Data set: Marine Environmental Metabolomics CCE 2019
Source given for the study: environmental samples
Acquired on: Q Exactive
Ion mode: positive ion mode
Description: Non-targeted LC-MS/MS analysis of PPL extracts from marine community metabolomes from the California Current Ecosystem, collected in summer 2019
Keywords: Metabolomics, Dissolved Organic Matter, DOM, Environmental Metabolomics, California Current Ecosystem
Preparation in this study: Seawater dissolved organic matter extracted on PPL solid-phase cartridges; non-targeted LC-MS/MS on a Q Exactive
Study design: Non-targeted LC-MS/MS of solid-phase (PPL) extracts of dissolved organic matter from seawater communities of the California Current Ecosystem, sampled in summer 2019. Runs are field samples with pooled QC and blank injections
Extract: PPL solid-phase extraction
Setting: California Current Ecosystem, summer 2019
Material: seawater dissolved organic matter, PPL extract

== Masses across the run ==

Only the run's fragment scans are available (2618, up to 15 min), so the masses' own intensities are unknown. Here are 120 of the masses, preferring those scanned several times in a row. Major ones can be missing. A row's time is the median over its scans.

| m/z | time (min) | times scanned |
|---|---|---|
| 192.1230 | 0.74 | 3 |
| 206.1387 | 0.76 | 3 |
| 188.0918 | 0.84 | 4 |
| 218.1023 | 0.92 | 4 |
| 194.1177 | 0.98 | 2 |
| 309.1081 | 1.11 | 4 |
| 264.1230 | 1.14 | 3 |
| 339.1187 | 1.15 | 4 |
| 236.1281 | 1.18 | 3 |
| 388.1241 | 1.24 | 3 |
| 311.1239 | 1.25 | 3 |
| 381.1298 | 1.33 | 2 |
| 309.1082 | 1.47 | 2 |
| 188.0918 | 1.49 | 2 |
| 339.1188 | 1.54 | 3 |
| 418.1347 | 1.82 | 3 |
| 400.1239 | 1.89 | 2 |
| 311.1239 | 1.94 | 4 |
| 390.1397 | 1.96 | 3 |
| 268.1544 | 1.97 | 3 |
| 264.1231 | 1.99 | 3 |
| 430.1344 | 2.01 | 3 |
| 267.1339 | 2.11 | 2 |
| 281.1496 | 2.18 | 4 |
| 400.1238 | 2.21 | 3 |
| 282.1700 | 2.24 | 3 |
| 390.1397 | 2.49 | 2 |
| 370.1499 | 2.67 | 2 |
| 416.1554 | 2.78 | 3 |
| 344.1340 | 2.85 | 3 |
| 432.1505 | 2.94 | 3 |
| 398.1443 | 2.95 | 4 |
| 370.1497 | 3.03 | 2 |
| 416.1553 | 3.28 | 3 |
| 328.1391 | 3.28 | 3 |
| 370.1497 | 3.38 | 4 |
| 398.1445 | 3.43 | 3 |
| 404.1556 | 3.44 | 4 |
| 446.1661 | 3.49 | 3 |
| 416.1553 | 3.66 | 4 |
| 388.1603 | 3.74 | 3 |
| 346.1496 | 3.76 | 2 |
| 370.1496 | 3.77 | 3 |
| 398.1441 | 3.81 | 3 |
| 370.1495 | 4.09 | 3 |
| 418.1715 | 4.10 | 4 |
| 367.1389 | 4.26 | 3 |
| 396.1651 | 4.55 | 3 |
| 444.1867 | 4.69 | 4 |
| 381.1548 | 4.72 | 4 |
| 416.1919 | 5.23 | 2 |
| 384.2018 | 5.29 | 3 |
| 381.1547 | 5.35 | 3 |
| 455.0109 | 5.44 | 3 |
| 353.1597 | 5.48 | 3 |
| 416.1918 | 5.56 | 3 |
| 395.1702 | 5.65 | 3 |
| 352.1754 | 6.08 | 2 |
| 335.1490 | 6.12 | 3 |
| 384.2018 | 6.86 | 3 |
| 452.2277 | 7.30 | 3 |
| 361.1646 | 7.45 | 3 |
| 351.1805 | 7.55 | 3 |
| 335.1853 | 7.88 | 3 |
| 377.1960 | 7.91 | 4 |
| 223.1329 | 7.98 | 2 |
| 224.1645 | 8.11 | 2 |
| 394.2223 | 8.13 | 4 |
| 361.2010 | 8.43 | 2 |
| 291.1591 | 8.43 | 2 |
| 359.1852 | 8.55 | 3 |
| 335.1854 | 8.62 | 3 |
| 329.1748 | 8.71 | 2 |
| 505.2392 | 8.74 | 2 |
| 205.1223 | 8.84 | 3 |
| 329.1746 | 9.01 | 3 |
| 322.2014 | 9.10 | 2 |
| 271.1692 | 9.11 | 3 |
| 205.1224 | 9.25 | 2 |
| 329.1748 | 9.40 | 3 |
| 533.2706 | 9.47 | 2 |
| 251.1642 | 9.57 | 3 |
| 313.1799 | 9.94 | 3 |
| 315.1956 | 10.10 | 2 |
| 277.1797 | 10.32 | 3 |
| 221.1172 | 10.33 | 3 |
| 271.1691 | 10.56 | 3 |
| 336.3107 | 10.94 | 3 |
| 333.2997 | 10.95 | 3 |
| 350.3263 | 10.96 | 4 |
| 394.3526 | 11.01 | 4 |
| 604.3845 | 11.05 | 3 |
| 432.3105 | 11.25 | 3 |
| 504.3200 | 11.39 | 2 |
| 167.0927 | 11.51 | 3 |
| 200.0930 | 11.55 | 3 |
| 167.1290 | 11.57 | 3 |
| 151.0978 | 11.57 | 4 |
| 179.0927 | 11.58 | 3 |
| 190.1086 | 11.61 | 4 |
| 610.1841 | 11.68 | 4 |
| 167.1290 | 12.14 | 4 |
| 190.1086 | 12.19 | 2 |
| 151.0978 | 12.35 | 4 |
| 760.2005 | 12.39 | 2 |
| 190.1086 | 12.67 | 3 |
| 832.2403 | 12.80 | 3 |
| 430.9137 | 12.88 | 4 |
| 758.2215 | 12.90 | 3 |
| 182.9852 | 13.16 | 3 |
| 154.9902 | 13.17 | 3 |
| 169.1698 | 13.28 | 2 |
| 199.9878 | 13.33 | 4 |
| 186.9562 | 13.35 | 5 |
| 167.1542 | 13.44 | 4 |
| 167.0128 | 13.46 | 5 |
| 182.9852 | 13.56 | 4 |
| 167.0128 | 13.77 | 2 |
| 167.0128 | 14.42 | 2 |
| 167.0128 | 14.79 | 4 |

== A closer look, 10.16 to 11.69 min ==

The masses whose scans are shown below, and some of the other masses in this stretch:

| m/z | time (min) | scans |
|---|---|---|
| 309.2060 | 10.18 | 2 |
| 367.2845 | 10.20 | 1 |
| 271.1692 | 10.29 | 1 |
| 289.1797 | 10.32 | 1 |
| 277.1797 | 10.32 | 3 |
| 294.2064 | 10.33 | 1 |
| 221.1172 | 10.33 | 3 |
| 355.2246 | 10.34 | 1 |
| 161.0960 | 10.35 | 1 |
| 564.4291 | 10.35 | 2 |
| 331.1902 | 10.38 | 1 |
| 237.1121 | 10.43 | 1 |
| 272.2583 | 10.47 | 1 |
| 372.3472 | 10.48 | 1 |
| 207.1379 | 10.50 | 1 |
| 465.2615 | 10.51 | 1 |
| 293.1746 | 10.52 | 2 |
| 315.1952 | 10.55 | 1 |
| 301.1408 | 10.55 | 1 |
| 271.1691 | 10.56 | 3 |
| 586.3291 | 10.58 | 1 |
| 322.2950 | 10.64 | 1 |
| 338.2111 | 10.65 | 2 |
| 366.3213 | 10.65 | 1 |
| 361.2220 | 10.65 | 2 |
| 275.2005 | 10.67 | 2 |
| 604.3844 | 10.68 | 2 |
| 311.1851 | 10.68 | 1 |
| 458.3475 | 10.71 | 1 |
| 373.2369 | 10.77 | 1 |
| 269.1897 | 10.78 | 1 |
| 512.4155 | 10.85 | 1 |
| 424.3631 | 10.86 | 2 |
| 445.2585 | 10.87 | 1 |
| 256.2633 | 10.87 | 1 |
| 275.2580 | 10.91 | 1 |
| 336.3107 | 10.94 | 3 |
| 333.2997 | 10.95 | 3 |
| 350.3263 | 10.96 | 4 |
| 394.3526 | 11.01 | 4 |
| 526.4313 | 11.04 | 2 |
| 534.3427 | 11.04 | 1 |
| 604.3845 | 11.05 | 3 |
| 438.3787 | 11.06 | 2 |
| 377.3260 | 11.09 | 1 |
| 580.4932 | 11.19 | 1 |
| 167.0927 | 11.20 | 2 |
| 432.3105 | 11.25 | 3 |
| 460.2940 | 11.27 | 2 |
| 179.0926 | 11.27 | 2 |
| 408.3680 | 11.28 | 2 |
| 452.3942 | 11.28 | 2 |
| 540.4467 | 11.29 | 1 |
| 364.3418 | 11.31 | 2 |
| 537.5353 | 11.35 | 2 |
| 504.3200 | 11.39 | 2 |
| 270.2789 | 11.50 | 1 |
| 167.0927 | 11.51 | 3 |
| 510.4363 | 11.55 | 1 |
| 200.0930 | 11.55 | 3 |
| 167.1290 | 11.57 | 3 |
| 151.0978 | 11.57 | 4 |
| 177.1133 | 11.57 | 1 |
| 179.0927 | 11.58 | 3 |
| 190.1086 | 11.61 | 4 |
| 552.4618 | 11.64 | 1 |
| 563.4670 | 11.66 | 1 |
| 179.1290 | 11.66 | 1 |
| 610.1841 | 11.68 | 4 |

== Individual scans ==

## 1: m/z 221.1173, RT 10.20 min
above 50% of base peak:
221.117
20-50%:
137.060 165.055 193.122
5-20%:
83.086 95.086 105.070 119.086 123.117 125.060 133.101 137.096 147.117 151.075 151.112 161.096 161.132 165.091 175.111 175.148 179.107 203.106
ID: Composition C13H17O3+; not identified further.
Annotated peaks: 83.086: C6H11+; 95.086: C7H11+; 105.070: C8H9+; 119.086: C9H11+; 123.117: C9H15+; 125.060: C7H9O2+; 137.060: C8H9O2+; 137.096: C9H13O+; 147.117: C11H15+; 151.075: C9H11O2+; 151.112: C10H15O+; 161.096: C11H13O+; 165.055: C9H9O3+; 165.091: C10H13O2+; 175.111: C12H15O+; 179.107: C11H15O2+; 193.122: C12H17O2+; 221.117: C13H17O3+ precursor

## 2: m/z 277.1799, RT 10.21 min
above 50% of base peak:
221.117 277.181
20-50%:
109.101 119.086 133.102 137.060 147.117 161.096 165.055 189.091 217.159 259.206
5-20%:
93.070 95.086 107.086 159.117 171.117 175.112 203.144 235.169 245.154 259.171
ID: Composition C17H25O3+; not identified further.
Annotated peaks: 93.070: C7H9+; 95.086: C7H11+; 107.086: C8H11+; 109.101: C8H13+; 119.086: C9H11+; 137.060: C8H9O2+; 147.117: C11H15+; 159.117: C12H15+; 161.096: C11H13O+; 165.055: C9H9O3+; 171.117: C13H15+; 175.112: C12H15O+; 189.091: C12H13O2+; 203.144: C14H19O+; 217.159: C15H21O+; 221.117: C13H17O3+; 245.154: C16H21O2+; 277.181: C17H25O3+ precursor

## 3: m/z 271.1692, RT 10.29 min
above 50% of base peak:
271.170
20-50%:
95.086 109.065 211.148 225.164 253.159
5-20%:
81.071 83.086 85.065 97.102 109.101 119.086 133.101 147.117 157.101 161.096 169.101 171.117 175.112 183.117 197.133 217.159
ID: Composition C18H23O2+; not identified further.
Annotated peaks: 81.071: C6H9+; 83.086: C6H11+; 85.065: C5H9O+; 95.086: C7H11+; 97.102: C7H13+; 109.065: C7H9O+; 109.101: C8H13+; 119.086: C9H11+; 147.117: C11H15+; 157.101: C12H13+; 161.096: C11H13O+; 169.101: C13H13+; 171.117: C13H15+; 175.112: C12H15O+; 183.117: C14H15+; 197.133: C15H17+; 211.148: C16H19+; 217.159: C15H21O+; 225.164: C17H21+; 253.159: C18H21O+; 271.170: C18H23O2+ precursor

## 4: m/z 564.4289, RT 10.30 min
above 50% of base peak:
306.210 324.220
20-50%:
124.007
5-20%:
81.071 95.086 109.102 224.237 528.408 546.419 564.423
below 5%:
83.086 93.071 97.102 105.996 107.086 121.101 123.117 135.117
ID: Ion C30H62NO6S+, likely [M+H]+ of C30H61NO6S; structure open.
Annotated peaks: 81.071: C6H9+; 83.086: C6H11+; 95.086: C7H11+; 97.102: C7H13+; 109.102: C8H13+; 123.117: C9H15+; 124.007: C2H6NO3S+; 224.237: C15H30N+; 306.210: C15H32NO3S+; 324.220: C15H34NO4S+; 528.408: C30H58NO4S+; 546.419: C30H60NO5S+
Chance of each structure for C30H61NO6S [M+H]+: CCCCCCCCCCCCCC(O)C(=O)NC(CS(=O)(=O)O)C(O)CCCCCCCCCCCC 0.13; other 0.87

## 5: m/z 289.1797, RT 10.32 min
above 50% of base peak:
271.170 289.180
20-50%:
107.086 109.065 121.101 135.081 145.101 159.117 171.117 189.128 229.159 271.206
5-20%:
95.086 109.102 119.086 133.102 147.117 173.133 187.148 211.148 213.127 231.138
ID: Composition C18H25O3+; not identified further.
Annotated peaks: 95.086: C7H11+; 107.086: C8H11+; 109.065: C7H9O+; 109.102: C8H13+; 119.086: C9H11+; 121.101: C9H13+; 135.081: C9H11O+; 147.117: C11H15+; 159.117: C12H15+; 171.117: C13H15+; 173.133: C13H17+; 187.148: C14H19+; 189.128: C13H17O+; 211.148: C16H19+; 229.159: C16H21O+; 231.138: C15H19O2+; 271.170: C18H23O2+; 289.180: C18H25O3+ precursor

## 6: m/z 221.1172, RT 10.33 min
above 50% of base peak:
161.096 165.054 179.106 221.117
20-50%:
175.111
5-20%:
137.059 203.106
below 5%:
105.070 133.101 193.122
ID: Composition C13H17O3+; not identified further. A better scan would help confirm this.
Annotated peaks: 137.059: C8H9O2+; 161.096: C11H13O+; 165.054: C9H9O3+; 221.117: C13H17O3+ precursor

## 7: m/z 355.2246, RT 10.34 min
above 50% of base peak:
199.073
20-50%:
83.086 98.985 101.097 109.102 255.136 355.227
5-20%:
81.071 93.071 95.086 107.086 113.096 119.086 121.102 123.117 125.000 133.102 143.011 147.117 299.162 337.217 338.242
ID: Ion C16H36O6P+, likely [M+H]+ of C16H35O6P; structure open.
Annotated peaks: 81.071: C6H9+; 83.086: C6H11+; 93.071: C7H9+; 95.086: C7H11+; 98.985: H4O4P+; 101.097: C6H13O+; 107.086: C8H11+; 109.102: C8H13+; 113.096: C7H13O+; 119.086: C9H11+; 121.102: C9H13+; 123.117: C9H15+; 125.000: C2H6O4P+; 143.011: C2H8O5P+; 147.117: C11H15+; 199.073: C6H16O5P+; 255.136: C10H24O5P+; 299.162: C12H28O6P+; 355.227: C16H36O6P+ precursor
Chance of each structure for C16H35O6P [M+H]+: CCCCOCCOP(=O)(OCCCC)OCCOCCCC (in silico) 0.22; other 0.78

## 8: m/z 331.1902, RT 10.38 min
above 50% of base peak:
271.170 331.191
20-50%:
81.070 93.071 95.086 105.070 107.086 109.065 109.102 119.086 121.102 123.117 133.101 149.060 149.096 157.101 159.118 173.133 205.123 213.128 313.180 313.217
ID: Composition C20H27O4+; not identified further.
Annotated peaks: 81.070: C6H9+; 93.071: C7H9+; 95.086: C7H11+; 105.070: C8H9+; 107.086: C8H11+; 109.065: C7H9O+; 109.102: C8H13+; 119.086: C9H11+; 121.102: C9H13+; 123.117: C9H15+; 149.060: C9H9O2+; 149.096: C10H13O+; 157.101: C12H13+; 159.118: C12H15+; 173.133: C13H17+; 205.123: C13H17O2+; 213.128: C15H17O+; 271.170: C18H23O2+; 313.180: C20H25O3+; 331.191: C20H27O4+ precursor

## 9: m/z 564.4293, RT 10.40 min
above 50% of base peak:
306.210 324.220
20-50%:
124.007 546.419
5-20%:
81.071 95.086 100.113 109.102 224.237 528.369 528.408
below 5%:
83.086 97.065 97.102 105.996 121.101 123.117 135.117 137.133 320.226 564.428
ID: Ion C30H62NO6S+, likely [M+H]+ of C30H61NO6S; structure open.
Annotated peaks: 81.071: C6H9+; 83.086: C6H11+; 95.086: C7H11+; 97.102: C7H13+; 100.113: C6H14N+; 109.102: C8H13+; 124.007: C2H6NO3S+; 224.237: C15H30N+; 306.210: C15H32NO3S+; 324.220: C15H34NO4S+; 546.419: C30H60NO5S+; 564.428: C30H62NO6S+ precursor
Chance of each structure for C30H61NO6S [M+H]+: CCCCCCCCCCCCCC(O)C(=O)NC(CS(=O)(=O)O)C(O)CCCCCCCCCCCC 0.13; other 0.87

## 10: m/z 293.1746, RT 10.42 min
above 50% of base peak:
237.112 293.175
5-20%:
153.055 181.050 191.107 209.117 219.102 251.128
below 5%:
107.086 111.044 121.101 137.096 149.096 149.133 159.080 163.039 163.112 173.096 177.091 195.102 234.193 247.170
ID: Ion C17H25O4+, likely [M+H]+ of C17H24O4; structure open.
Annotated peaks: 107.086: C8H11+; 111.044: C6H7O2+; 149.096: C10H13O+; 149.133: C11H17+; 153.055: C8H9O3+; 159.080: C11H11O+; 163.112: C11H15O+; 181.050: C9H9O4+; 191.107: C12H15O2+; 209.117: C12H17O3+; 219.102: C13H15O3+; 237.112: C13H17O4+; 293.175: C17H25O4+ precursor

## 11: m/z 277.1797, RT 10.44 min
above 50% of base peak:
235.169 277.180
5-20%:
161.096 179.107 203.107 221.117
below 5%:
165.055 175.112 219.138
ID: Composition C17H25O3+; not identified further.
Annotated peaks: 161.096: C11H13O+; 165.055: C9H9O3+; 175.112: C12H15O+; 179.107: C11H15O2+; 203.107: C13H15O2+; 221.117: C13H17O3+; 235.169: C15H23O2+; 277.180: C17H25O3+ precursor

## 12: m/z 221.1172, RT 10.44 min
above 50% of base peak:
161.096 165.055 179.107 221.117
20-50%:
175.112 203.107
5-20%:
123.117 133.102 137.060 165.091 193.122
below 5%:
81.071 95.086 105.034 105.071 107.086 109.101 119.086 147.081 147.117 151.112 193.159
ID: Composition C13H17O3+; not identified further.
Annotated peaks: 81.071: C6H9+; 95.086: C7H11+; 105.071: C8H9+; 119.086: C9H11+; 123.117: C9H15+; 137.060: C8H9O2+; 161.096: C11H13O+; 165.055: C9H9O3+; 165.091: C10H13O2+; 175.112: C12H15O+; 179.107: C11H15O2+; 193.122: C12H17O2+; 203.107: C13H15O2+; 221.117: C13H17O3+ precursor

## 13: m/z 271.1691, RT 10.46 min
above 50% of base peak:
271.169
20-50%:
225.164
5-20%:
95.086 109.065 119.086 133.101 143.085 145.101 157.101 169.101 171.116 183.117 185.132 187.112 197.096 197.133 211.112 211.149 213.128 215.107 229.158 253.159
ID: Composition C18H23O2+; not identified further.
Annotated peaks: 95.086: C7H11+; 109.065: C7H9O+; 119.086: C9H11+; 143.085: C11H11+; 157.101: C12H13+; 169.101: C13H13+; 171.116: C13H15+; 183.117: C14H15+; 185.132: C14H17+; 187.112: C13H15O+; 197.096: C14H13O+; 197.133: C15H17+; 211.112: C15H15O+; 211.149: C16H19+; 213.128: C15H17O+; 215.107: C14H15O2+; 225.164: C17H21+; 253.159: C18H21O+; 271.169: C18H23O2+ precursor

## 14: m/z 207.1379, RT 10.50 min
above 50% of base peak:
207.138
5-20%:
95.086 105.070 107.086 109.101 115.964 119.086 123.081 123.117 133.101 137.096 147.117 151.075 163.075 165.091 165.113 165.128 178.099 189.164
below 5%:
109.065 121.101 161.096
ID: Composition C13H19O2+; not identified further.
Annotated peaks: 95.086: C7H11+; 105.070: C8H9+; 107.086: C8H11+; 109.065: C7H9O+; 109.101: C8H13+; 119.086: C9H11+; 121.101: C9H13+; 123.081: C8H11O+; 123.117: C9H15+; 137.096: C9H13O+; 147.117: C11H15+; 151.075: C9H11O2+; 161.096: C11H13O+; 163.075: C10H11O2+; 165.091: C10H13O2+; 165.128: C11H17O+; 178.099: C11H14O2+•; 207.138: C13H19O2+ precursor

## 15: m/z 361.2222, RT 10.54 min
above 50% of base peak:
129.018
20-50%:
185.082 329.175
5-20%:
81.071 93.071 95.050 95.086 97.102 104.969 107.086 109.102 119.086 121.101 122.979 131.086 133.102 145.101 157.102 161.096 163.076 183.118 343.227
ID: Tentatively Tributyl citrate, CCCCOC(=O)CC(O)(CC(=O)OCCCC)C(=O)OCCCC (C18H32O7, [M+H]+). Likely class: Carboxylic acids and derivatives.
Annotated peaks: 81.071: C6H9+; 93.071: C7H9+; 95.050: C6H7O+; 95.086: C7H11+; 97.102: C7H13+; 107.086: C8H11+; 109.102: C8H13+; 119.086: C9H11+; 121.101: C9H13+; 129.018: C5H5O4+; 131.086: C10H11+; 157.102: C12H13+; 161.096: C11H13O+; 163.076: C10H11O2+; 183.118: C14H15+; 185.082: C9H13O4+
Chance of each structure for C18H32O7 [M+H]+: Tributyl citrate, CCCCOC(=O)CC(O)(CC(=O)OCCCC)C(=O)OCCCC 0.62; tris(2-methylpropyl) 2-hydroxypropane-1,2,3-tricarboxylate, CC(C)COC(=O)CC(O)(CC(=O)OCC(C)C)C(=O)OCC(C)C 0.05; other 0.33

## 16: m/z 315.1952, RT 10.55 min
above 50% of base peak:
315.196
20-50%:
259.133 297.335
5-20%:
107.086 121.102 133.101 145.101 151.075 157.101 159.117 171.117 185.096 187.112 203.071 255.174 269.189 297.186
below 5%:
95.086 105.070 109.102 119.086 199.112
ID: Composition C20H27O3+; not identified further.
Annotated peaks: 95.086: C7H11+; 105.070: C8H9+; 107.086: C8H11+; 109.102: C8H13+; 119.086: C9H11+; 121.102: C9H13+; 151.075: C9H11O2+; 157.101: C12H13+; 159.117: C12H15+; 171.117: C13H15+; 185.096: C13H13O+; 187.112: C13H15O+; 199.112: C14H15O+; 203.071: C12H11O3+; 259.133: C16H19O3+; 297.186: C20H25O2+; 315.196: C20H27O3+ precursor

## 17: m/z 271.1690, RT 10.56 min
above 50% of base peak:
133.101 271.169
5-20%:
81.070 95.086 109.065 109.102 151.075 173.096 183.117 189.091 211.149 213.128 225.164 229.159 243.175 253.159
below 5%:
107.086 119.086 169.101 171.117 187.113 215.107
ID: Composition C18H23O2+; not identified further.
Annotated peaks: 81.070: C6H9+; 95.086: C7H11+; 107.086: C8H11+; 109.065: C7H9O+; 109.102: C8H13+; 119.086: C9H11+; 151.075: C9H11O2+; 169.101: C13H13+; 171.117: C13H15+; 183.117: C14H15+; 187.113: C13H15O+; 189.091: C12H13O2+; 211.149: C16H19+; 213.128: C15H17O+; 215.107: C14H15O2+; 225.164: C17H21+; 229.159: C16H21O+; 243.175: C17H23O+; 271.169: C18H23O2+ precursor

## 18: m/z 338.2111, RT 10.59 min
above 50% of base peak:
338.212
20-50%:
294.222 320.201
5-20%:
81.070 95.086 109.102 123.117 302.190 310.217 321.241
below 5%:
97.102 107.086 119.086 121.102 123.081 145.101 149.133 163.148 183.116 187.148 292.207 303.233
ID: Composition C22H28NO2+; not identified further.
Annotated peaks: 81.070: C6H9+; 95.086: C7H11+; 97.102: C7H13+; 107.086: C8H11+; 109.102: C8H13+; 119.086: C9H11+; 121.102: C9H13+; 123.081: C8H11O+; 123.117: C9H15+; 149.133: C11H17+; 163.148: C12H19+; 187.148: C14H19+; 292.207: C21H26N+; 294.222: C21H28N+; 302.190: C22H24N+; 310.217: C21H28NO+; 320.201: C22H26NO+; 338.212: C22H28NO2+ precursor

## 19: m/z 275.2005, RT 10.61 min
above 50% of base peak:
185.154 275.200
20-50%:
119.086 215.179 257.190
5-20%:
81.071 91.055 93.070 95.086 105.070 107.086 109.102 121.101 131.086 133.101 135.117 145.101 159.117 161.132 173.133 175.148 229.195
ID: Composition C18H27O2+; not identified further.
Annotated peaks: 81.071: C6H9+; 91.055: C7H7+; 93.070: C7H9+; 95.086: C7H11+; 105.070: C8H9+; 107.086: C8H11+; 109.102: C8H13+; 119.086: C9H11+; 121.101: C9H13+; 131.086: C10H11+; 135.117: C10H15+; 159.117: C12H15+; 161.132: C12H17+; 173.133: C13H17+; 175.148: C13H19+; 185.154: C11H21O2+; 215.179: C16H23+; 229.195: C17H25+; 257.190: C18H25O+; 275.200: C18H27O2+ precursor

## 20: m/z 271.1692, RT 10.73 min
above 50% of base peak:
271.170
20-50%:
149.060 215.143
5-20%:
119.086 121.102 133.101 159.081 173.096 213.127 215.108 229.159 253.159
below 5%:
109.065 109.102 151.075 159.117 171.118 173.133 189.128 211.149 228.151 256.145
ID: Composition C18H23O2+; not identified further.
Annotated peaks: 109.065: C7H9O+; 109.102: C8H13+; 119.086: C9H11+; 121.102: C9H13+; 149.060: C9H9O2+; 151.075: C9H11O2+; 159.081: C11H11O+; 159.117: C12H15+; 171.118: C13H15+; 173.133: C13H17+; 189.128: C13H17O+; 211.149: C16H19+; 213.127: C15H17O+; 215.108: C14H15O2+; 215.143: C15H19O+; 228.151: C16H20O+•; 229.159: C16H21O+; 253.159: C18H21O+; 271.170: C18H23O2+ precursor

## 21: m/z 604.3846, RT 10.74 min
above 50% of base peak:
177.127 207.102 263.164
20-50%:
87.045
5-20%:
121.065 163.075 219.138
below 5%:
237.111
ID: Likely Cc1cc(CCC(=O)OCCOCCOCCOC(=O)CCc2cc(C)c(O)c(C(C)(C)C)c2)cc(C(C)(C)C)c1O (C34H50O8, [M+NH4]+).
Annotated peaks: 87.045: C4H7O2+; 121.065: C8H9O+; 163.075: C10H11O2+; 177.127: C12H17O+; 207.102: C12H15O3+; 219.138: C14H19O2+; 263.164: C16H23O3+
Chance of each structure for C34H50O8 [M+NH4]+: Cc1cc(CCC(=O)OCCOCCOCCOC(=O)CCc2cc(C)c(O)c(C(C)(C)C)c2)cc(C(C)(C)C)c1O 0.85; other 0.15

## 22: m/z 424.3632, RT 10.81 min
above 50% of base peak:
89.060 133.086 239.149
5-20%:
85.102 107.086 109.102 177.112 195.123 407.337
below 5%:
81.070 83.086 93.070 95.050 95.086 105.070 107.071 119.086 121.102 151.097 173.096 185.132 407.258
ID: [M+NH4]+ of C22H46O6; probably Laureth-5, CCCCCCCCCCCCOCCOCCOCCOCCOCCO or a near isomer.
Annotated peaks: 85.102: C6H13+; 107.086: C8H11+; 109.102: C8H13+; 151.097: C6H15O4+; 195.123: C8H19O5+; 239.149: C10H23O6+

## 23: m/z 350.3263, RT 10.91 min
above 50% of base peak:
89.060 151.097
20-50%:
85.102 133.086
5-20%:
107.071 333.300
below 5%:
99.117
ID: [M+NH4]+ of C19H40O4; a weak lead is 2-[2-(2-tridecoxyethoxy)ethoxy]ethanol, CCCCCCCCCCCCCOCCOCCOCCO or something close to it. Likely class: Organooxygen compounds.
Annotated peaks: 85.102: C6H13+; 107.071: C4H11O3+; 151.097: C6H15O4+; 333.300: C19H41O4+

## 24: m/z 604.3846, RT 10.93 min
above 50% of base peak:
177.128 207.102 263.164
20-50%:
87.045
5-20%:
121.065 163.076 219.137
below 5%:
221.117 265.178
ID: Likely Cc1cc(CCC(=O)OCCOCCOCCOC(=O)CCc2cc(C)c(O)c(C(C)(C)C)c2)cc(C(C)(C)C)c1O (C34H50O8, [M+NH4]+).
Annotated peaks: 87.045: C4H7O2+; 121.065: C8H9O+; 163.076: C10H11O2+; 177.128: C12H17O+; 207.102: C12H15O3+; 263.164: C16H23O3+
Chance of each structure for C34H50O8 [M+NH4]+: Cc1cc(CCC(=O)OCCOCCOCCOC(=O)CCc2cc(C)c(O)c(C(C)(C)C)c2)cc(C(C)(C)C)c1O 0.84; other 0.16

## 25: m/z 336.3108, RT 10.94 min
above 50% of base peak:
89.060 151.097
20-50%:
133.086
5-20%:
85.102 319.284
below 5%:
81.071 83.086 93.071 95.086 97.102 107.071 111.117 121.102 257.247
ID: [M+NH4]+ of C18H38O4; probably Triethylene Glycol Monododecyl Ether, CCCCCCCCCCCCOCCOCCOCCO or a near isomer. Likely class: Organooxygen compounds.
Annotated peaks: 85.102: C6H13+; 95.086: C7H11+; 151.097: C6H15O4+; 319.284: C18H39O4+

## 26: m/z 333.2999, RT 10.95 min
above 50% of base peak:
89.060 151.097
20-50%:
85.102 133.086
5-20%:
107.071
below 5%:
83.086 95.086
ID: Elutes with scan 23, and together they fit one molecule, C19H40O4, as [M+NH4]+ there and [M+H]+ here. So this ion is probably C19H41O4+.
Annotated peaks: 85.102: C6H13+; 107.071: C4H11O3+; 151.097: C6H15O4+

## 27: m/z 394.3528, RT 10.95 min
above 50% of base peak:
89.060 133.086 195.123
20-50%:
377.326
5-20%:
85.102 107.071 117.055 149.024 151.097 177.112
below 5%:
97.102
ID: Ion C21H48NO5+, likely [M+NH4]+ of C21H44O5; structure open. Likely class: Organooxygen compounds.
Annotated peaks: 85.102: C6H13+; 107.071: C4H11O3+; 117.055: C5H9O3+; 151.097: C6H15O4+; 195.123: C8H19O5+; 377.326: C21H45O5+
Chance of each structure for C21H44O5 [M+NH4]+: 2-[2-[2-(2-tridecoxyethoxy)ethoxy]ethoxy]ethanol, CCCCCCCCCCCCCOCCOCCOCCOCCO 0.13; 2-[2-[2-(2-tridecan-7-yloxyethoxy)ethoxy]ethoxy]ethanol, CCCCCCC(CCCCCC)OCCOCCOCCOCCO 0.06; CCCCCCCCCCCC(C)OCCOCCOCCOCCO (in silico) 0.04; other 0.77

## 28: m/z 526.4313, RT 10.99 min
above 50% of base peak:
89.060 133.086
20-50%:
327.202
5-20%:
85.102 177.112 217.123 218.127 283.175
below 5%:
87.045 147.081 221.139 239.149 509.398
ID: Ion C27H60NO8+, likely [M+NH4]+ of C27H56O8; structure open.
Annotated peaks: 85.102: C6H13+; 217.123: C14H17O2+; 239.149: C10H23O6+; 283.175: C12H27O7+; 327.202: C14H31O8+
Chance of each structure for C27H56O8 [M+NH4]+: CCCCCCCCCCCCCOCCOCCOCCOCCOCCOCCOCCO 0.19; CCCCCCCCCCCC(C)OCCOCCOCCOCCOCCOCCOCCO (in silico) 0.10; other 0.71

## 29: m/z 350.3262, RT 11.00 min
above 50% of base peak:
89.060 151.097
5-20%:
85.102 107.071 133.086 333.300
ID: [M+NH4]+ of C19H40O4; a weak lead is 2-[2-(2-tridecoxyethoxy)ethoxy]ethanol, CCCCCCCCCCCCCOCCOCCOCCO or something close to it.
Annotated peaks: 85.102: C6H13+; 107.071: C4H11O3+; 151.097: C6H15O4+; 333.300: C19H41O4+

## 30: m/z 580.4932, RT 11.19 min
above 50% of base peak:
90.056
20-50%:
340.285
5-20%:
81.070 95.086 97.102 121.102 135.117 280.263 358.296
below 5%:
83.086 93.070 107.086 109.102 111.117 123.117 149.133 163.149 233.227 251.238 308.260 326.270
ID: Composition C35H66NO5+; not identified further.
Annotated peaks: 81.070: C6H9+; 83.086: C6H11+; 90.056: C3H8NO2+; 95.086: C7H11+; 97.102: C7H13+; 109.102: C8H13+; 121.102: C9H13+; 135.117: C10H15+; 149.133: C11H17+; 340.285: C20H38NO3+; 358.296: C20H40NO4+

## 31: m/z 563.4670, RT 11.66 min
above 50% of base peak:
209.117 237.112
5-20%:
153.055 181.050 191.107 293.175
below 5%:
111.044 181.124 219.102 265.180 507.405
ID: Composition C35H63O5+; not identified further.
Annotated peaks: 111.044: C6H7O2+; 153.055: C8H9O3+; 181.050: C9H9O4+; 191.107: C12H15O2+; 209.117: C12H17O3+; 219.102: C13H15O3+; 237.112: C13H17O4+; 293.175: C17H25O4+

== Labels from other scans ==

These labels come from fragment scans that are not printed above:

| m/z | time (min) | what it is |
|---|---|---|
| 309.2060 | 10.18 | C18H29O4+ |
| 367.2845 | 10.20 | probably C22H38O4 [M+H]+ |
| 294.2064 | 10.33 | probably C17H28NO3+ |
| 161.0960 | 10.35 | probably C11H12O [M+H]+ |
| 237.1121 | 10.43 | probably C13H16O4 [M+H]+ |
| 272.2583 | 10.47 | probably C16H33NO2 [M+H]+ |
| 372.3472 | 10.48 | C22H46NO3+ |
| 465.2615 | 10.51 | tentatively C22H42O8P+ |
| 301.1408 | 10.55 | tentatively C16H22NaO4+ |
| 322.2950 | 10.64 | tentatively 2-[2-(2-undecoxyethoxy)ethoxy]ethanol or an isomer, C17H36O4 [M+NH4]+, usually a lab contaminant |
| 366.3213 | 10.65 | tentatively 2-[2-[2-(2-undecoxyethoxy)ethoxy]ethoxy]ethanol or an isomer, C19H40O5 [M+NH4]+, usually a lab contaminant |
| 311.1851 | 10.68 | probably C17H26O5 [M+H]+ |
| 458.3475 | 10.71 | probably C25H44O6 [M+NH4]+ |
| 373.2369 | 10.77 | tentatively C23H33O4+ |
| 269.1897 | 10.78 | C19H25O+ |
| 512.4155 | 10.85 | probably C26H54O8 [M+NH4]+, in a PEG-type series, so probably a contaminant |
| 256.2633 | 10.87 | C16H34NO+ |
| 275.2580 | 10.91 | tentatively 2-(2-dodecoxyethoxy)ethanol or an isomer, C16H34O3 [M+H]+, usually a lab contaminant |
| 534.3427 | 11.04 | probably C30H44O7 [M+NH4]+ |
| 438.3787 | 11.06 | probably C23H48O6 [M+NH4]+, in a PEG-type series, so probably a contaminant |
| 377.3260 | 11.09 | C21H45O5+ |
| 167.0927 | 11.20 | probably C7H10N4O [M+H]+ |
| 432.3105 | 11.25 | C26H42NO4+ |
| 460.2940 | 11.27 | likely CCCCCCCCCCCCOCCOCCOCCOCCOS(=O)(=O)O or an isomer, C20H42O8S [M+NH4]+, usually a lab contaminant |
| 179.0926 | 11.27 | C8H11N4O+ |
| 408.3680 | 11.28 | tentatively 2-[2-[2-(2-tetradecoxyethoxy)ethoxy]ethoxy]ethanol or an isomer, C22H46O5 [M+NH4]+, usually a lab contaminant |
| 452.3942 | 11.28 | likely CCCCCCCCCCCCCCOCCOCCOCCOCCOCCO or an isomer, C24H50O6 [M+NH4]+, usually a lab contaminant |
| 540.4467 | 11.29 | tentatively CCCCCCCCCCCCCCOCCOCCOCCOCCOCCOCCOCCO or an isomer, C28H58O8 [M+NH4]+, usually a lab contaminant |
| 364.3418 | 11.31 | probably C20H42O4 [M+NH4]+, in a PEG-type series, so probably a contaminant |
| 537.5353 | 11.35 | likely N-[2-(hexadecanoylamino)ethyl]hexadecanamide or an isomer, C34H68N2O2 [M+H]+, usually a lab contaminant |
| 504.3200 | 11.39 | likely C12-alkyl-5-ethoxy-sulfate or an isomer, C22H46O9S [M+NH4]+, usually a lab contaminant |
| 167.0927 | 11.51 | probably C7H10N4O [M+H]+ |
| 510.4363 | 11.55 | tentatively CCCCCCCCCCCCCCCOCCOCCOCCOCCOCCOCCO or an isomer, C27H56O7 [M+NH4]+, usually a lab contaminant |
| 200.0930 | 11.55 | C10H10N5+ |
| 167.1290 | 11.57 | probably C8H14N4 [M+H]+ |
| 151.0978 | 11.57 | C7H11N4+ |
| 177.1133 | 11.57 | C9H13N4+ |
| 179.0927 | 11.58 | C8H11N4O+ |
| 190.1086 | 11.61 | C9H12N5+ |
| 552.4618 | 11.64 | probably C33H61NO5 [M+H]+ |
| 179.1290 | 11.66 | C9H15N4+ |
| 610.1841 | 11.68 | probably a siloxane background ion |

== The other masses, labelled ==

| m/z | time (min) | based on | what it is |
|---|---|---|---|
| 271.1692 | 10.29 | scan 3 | C18H23O2+ |
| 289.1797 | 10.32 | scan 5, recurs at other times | C18H25O3+ (perhaps background, or a peak's tail) |
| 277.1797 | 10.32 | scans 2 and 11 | C17H25O3+ |
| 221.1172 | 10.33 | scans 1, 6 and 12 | C13H17O3+ |
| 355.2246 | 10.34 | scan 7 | probably C16H35O6P [M+H]+ |
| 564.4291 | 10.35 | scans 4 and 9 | probably C30H61NO6S [M+H]+ |
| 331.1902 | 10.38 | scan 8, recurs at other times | C20H27O4+ (perhaps background, or a peak's tail) |
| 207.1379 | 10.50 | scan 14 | C13H19O2+ |
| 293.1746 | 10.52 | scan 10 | probably C17H24O4 [M+H]+ |
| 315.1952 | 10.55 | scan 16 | C20H27O3+ |
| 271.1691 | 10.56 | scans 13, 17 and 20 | C18H23O2+ |
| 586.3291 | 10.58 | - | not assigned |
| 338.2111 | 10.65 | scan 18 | C22H28NO2+ |
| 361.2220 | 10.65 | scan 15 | tentatively Tributyl citrate, C18H32O7 [M+H]+, usually a lab contaminant |
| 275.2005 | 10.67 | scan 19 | C18H27O2+ |
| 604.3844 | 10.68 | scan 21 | likely Cc1cc(CCC(=O)OCCOCCOCCOC(=O)CCc2cc(C)c(O)c(C(C)(C)C)c2)cc(C(C)(C)C)c1O, C34H50O8 [M+NH4]+, usually a lab contaminant |
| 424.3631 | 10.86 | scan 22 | likely Laureth-5 or an isomer, C22H46O6 [M+NH4]+, usually a lab contaminant |
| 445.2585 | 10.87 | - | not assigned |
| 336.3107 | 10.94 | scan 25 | likely Triethylene Glycol Monododecyl Ether or an isomer, C18H38O4 [M+NH4]+, usually a lab contaminant |
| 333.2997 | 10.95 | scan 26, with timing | probably [M+H]+ of the molecule that gives 350.3263 (tentatively 2-[2-(2-tridecoxyethoxy)ethoxy]ethanol or an isomer), usually a lab contaminant |
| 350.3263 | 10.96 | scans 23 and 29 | tentatively 2-[2-(2-tridecoxyethoxy)ethoxy]ethanol or an isomer, C19H40O4 [M+NH4]+, usually a lab contaminant |
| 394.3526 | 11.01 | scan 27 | probably C21H44O5 [M+NH4]+, in a PEG-type series, so probably a contaminant |
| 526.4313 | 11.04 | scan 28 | probably C27H56O8 [M+NH4]+, in a PEG-type series, so probably a contaminant |
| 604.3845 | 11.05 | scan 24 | likely Cc1cc(CCC(=O)OCCOCCOCCOC(=O)CCc2cc(C)c(O)c(C(C)(C)C)c2)cc(C(C)(C)C)c1O, C34H50O8 [M+NH4]+, usually a lab contaminant |
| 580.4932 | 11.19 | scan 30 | C35H66NO5+ |
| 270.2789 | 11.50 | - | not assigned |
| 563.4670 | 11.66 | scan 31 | C35H63O5+ |

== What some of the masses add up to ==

- At 10.96 min, 2 masses probably come from one molecule, tentatively 2-[2-(2-tridecoxyethoxy)ethoxy]ethanol or an isomer (C19H40O4), usually a lab contaminant: 350.3263 [M+NH4]+ and 333.2997 [M+H]+.